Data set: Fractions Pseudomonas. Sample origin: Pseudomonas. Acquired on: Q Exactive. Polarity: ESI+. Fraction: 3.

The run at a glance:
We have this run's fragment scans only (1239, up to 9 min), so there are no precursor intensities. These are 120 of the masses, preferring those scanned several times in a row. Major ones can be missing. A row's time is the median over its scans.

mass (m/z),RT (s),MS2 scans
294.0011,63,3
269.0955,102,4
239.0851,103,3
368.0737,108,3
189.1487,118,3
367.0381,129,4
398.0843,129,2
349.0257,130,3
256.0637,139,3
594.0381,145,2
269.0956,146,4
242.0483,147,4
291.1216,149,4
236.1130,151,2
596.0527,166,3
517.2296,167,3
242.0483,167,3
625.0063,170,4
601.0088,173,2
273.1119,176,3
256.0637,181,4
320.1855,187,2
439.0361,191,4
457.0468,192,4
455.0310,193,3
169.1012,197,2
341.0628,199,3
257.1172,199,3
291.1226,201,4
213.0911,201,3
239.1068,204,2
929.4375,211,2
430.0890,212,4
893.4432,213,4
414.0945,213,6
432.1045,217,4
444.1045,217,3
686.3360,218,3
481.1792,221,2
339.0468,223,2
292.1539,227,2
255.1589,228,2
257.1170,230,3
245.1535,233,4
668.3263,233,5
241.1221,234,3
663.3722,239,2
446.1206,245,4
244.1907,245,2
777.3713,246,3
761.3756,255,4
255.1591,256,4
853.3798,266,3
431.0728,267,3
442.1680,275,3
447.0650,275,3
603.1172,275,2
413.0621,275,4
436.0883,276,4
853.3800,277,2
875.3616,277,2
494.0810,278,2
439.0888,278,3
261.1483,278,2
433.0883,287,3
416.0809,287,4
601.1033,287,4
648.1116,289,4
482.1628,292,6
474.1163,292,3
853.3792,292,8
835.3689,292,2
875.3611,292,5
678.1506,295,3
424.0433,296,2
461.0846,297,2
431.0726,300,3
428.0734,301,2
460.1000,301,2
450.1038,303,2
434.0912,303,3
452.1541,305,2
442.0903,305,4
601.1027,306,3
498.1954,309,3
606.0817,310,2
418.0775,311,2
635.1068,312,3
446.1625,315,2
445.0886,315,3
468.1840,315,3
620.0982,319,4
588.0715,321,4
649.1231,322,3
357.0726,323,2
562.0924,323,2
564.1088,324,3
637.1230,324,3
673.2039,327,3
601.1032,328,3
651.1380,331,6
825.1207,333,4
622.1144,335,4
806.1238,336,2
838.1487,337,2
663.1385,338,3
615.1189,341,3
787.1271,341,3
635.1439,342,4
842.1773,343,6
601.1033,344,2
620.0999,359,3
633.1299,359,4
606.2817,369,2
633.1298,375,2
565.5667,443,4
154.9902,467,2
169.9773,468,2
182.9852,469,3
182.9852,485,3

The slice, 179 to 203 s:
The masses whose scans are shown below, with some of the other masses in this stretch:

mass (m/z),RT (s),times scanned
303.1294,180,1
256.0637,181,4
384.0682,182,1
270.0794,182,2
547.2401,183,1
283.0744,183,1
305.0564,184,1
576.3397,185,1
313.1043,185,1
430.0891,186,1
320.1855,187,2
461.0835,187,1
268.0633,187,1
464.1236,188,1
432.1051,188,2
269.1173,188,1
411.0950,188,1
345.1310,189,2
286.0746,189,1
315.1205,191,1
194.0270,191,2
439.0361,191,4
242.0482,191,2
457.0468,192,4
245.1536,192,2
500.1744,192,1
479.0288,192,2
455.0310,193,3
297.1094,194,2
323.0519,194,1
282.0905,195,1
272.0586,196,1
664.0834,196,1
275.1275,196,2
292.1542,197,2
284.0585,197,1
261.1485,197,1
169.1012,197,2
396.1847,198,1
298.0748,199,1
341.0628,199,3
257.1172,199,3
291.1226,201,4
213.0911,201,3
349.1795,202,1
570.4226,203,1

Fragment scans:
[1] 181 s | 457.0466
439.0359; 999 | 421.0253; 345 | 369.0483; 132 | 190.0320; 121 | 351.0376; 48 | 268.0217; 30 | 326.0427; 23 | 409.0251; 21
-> Precursor loses H2O to 439.0359, 2 H2O to 421.0253. Formula candidates: C22H14N2NaO6S+ 0.19; C18H18ClN2O8S+ 0.09. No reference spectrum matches.

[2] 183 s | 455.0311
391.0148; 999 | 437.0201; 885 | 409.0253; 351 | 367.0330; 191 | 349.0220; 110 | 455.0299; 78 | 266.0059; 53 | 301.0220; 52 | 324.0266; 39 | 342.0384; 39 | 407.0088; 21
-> Precursor loses H2O to 437.0201, CH2O2 to 409.0253, CH2O2 + H2O to 391.0148. Formula candidates: C18H16ClN2O8S+ 0.13. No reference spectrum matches.

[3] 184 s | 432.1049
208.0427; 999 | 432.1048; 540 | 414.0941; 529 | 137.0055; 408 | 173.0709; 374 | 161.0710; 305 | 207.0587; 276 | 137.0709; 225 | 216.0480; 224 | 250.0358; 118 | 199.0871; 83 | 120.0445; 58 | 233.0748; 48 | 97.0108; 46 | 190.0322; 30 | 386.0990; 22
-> Peaks explained: 414.0941 C20H20N3O3S2+, 208.0427 C10H10NO2S+. Composition C20H22N3O4S2+; not identified further. Estimated probability 0.99.

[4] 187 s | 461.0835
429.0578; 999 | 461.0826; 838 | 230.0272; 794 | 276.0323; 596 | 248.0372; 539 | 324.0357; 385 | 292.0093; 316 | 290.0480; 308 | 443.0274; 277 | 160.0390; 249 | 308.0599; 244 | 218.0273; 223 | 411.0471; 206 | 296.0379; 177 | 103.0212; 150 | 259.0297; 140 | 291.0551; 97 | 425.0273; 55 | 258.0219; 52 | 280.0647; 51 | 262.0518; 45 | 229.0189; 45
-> Precursor loses CH4O to 429.0578. Formula candidates: C21H21N2O6S2+ 0.16. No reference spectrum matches.

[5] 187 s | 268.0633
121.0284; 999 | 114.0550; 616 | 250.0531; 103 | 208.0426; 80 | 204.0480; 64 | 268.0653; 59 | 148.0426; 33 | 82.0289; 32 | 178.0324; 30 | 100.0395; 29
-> Fragments: 250.0531 C12H12NO3S+, 208.0426 C10H10NO2S+, 121.0284 C7H5O2+, 114.0550 C5H8NO2+. C12H14NO4S+; most likely C12H13NO4S as [M+H]+. No structure assigned. Estimated probability 0.74.

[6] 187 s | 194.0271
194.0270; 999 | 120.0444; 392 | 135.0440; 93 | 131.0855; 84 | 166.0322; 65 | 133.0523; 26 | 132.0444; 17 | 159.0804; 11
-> Fragment formulas: 135.0440 C8H7O2+, 120.0444 C7H6NO+. Composition C9H8NO2S+; not identified further. Estimated probability 1.00.

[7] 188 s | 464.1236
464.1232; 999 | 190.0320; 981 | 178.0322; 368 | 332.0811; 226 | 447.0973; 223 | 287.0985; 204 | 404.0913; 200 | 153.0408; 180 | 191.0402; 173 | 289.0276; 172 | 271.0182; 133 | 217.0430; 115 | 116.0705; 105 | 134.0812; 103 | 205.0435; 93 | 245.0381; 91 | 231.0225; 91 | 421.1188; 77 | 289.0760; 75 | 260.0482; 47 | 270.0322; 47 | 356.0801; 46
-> Precursor loses NH3 to 447.0973, C5H8O4 to 332.0811. Fragments with one fitting formula: 134.0812 C5H12NO3+, 116.0705 C5H10NO2+. Formula: undetermined. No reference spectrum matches.

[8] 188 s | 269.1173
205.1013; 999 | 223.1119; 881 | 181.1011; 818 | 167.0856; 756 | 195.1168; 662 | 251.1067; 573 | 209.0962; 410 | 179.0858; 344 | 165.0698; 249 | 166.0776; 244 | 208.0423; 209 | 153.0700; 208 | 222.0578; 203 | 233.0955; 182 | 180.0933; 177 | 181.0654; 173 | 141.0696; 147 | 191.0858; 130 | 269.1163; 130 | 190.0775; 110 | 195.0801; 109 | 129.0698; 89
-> Assigned product ions: 251.1067 C17H15O2+, 223.1119 C16H15O+, 205.1013 C16H13+, 195.1168 C15H15+, 181.1011 C14H13+, 167.0856 C13H11+. Composition C17H17O3+; not identified further. Estimated probability 0.99.

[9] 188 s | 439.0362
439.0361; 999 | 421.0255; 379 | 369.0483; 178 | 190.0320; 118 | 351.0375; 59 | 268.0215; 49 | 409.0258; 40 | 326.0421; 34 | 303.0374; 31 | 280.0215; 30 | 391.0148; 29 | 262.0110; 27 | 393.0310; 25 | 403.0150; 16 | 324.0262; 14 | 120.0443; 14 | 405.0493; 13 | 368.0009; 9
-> Precursor loses H2O to 421.0255, CH2O to 409.0258. Formula candidates: C18H16ClN2O7S+ 0.32. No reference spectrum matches.

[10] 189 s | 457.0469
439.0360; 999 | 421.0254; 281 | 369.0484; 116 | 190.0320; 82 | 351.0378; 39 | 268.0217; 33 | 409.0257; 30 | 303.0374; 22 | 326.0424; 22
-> Precursor loses H2O to 439.0360, 2 H2O to 421.0254. Formula candidates: C22H14N2NaO6S+ 0.15; C18H18ClN2O8S+ 0.08. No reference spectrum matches.

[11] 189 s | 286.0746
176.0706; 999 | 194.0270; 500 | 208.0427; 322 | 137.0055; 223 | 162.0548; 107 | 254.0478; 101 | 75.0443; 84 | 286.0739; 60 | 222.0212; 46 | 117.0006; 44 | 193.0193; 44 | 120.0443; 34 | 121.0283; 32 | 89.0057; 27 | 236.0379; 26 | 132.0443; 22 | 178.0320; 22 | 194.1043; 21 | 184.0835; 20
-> Fragment formulas: 208.0427 C10H10NO2S+, 194.0270 C9H8NO2S+, 176.0706 C10H10NO2+, 137.0055 C7H5OS+. Tentative composition C12H16NO5S+. Estimated probability 0.68.

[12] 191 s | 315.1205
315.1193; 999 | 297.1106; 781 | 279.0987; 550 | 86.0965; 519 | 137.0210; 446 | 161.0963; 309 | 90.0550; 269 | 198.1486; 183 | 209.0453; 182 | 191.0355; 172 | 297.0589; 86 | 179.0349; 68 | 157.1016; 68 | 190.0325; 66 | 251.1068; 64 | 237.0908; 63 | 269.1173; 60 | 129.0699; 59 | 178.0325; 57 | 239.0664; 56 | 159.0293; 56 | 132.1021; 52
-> Precursor loses H2O to 297.1106, 2 H2O to 279.0987. Fragments with one fitting formula: 157.1016 C12H13+, 132.1021 C6H14NO2+, 129.0699 C10H9+, 90.0550 C3H8NO2+, 86.0965 C5H12N+. Often a marker: 86.0965 (leucine or isoleucine immonium); isomers are possible. Formula: undetermined. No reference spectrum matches.

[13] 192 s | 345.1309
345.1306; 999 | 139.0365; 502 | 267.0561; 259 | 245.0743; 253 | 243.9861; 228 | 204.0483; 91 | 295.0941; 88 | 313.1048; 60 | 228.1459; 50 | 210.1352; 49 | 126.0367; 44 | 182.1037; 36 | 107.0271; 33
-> Precursor loses CH4O to 313.1048. Tentative composition C17H22NaO6+. A better scan would help confirm this.

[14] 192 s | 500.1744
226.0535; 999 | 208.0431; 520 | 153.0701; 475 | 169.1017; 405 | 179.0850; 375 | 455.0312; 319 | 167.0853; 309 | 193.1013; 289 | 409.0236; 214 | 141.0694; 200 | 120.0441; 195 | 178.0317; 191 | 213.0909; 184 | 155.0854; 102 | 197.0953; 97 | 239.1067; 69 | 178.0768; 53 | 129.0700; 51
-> Fragments with one fitting formula: 169.1017 C13H13+, 155.0854 C12H11+, 141.0694 C11H9+, 129.0700 C10H9+. Formula candidates: C26H30NO7S+ 0.49. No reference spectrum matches.

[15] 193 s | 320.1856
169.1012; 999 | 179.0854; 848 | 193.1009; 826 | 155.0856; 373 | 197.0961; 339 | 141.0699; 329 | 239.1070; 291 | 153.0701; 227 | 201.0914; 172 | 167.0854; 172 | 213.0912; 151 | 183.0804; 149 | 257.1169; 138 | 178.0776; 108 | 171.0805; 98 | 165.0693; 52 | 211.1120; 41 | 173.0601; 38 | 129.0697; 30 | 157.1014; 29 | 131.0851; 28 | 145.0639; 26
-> Fragments: 193.1009 C15H13+, 169.1012 C13H13+, 155.0856 C12H11+. C18H26NO4+; most likely C18H22O4 as [M+NH4]+. No structure assigned. Estimated probability 0.84.

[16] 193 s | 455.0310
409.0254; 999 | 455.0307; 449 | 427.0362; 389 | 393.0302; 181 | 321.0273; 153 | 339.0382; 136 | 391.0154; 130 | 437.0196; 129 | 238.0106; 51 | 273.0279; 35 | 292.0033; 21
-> Precursor loses H2O to 437.0196, CO to 427.0362, CH2O2 to 409.0254, CH2O2 + H2O to 391.0154. Formula candidates: C18H16ClN2O8S+ 0.14. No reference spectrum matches.

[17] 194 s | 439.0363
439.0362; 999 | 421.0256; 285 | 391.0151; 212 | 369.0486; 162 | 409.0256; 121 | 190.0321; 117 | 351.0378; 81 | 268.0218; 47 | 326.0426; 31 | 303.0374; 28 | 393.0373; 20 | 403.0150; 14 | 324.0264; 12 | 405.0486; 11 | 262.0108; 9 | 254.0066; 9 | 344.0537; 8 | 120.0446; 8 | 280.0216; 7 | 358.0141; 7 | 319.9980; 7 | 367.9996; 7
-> Precursor loses H2O to 421.0256, CH2O to 409.0256. Formula: undetermined. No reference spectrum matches.

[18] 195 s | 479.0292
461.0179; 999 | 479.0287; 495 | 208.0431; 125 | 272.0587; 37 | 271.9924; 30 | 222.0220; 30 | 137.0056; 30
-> Precursor loses H2O to 461.0179. Formula candidates: C16H16N4NaO8S2+ 0.12. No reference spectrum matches.

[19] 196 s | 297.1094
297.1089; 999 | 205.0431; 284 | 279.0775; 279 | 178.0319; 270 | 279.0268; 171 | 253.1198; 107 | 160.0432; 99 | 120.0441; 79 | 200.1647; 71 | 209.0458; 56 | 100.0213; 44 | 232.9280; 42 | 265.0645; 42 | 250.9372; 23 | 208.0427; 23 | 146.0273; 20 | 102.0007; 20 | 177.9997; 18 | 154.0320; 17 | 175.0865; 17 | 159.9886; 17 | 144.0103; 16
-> Precursor loses CO2 to 253.1198. Composition C16H18NaO4+; not identified further. This ion alone may not settle the call.

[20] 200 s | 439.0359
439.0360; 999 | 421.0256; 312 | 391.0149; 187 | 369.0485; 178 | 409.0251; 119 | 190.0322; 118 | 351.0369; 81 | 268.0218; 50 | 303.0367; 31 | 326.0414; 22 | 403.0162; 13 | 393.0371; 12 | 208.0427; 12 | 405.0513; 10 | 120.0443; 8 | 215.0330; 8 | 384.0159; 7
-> Precursor loses H2O to 421.0256, CH2O to 409.0251. Formula: undetermined. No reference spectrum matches.

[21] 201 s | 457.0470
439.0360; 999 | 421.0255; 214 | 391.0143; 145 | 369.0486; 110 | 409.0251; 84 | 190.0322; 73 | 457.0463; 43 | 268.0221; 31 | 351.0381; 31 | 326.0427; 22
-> Precursor loses H2O to 439.0360, 2 H2O to 421.0255. Formula candidates: C18H18ClN2O8S+ 0.08. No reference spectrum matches.

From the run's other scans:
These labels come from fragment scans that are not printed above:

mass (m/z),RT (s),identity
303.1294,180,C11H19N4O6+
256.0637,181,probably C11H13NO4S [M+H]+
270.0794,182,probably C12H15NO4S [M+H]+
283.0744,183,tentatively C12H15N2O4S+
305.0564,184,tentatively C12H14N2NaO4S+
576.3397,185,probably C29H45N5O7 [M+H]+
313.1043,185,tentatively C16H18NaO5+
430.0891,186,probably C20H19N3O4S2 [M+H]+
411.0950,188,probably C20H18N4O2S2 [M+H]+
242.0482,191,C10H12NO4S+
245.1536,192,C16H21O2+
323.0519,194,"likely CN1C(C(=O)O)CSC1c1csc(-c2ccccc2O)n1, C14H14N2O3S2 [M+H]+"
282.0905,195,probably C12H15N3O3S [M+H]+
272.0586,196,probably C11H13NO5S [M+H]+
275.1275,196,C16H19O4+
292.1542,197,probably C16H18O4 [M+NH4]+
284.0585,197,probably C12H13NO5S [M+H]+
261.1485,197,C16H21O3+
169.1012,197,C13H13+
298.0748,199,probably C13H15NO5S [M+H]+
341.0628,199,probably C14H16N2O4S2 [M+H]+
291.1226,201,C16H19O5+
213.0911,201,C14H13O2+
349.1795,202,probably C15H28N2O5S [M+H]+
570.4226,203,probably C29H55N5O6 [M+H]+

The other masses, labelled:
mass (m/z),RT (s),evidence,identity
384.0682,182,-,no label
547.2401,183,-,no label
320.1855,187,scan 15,probably C18H22O4 [M+NH4]+
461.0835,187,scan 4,no label
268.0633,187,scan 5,probably C12H13NO4S [M+H]+
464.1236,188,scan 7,no label
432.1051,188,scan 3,C20H22N3O4S2+
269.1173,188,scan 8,C17H17O3+
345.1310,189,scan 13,tentatively C17H22NaO6+
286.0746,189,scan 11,tentatively C12H16NO5S+
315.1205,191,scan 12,no label
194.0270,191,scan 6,C9H8NO2S+
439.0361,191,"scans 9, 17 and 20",no label
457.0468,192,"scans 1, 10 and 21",no label
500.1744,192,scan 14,no label
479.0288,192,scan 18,no label
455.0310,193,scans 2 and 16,no label
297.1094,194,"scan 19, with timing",probably [M+Na]+ of the molecule that gives 292.1542 (C16H18O4)
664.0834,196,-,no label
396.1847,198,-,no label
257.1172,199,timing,probably [M+H-H2O]+ of the molecule that gives 292.1542 (C16H18O4)

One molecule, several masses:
- At 197 s, 3 masses probably come from one molecule, C16H18O4: 292.1542 [M+NH4]+, 297.1094 [M+Na]+ and 257.1172 [M+H-H2O]+.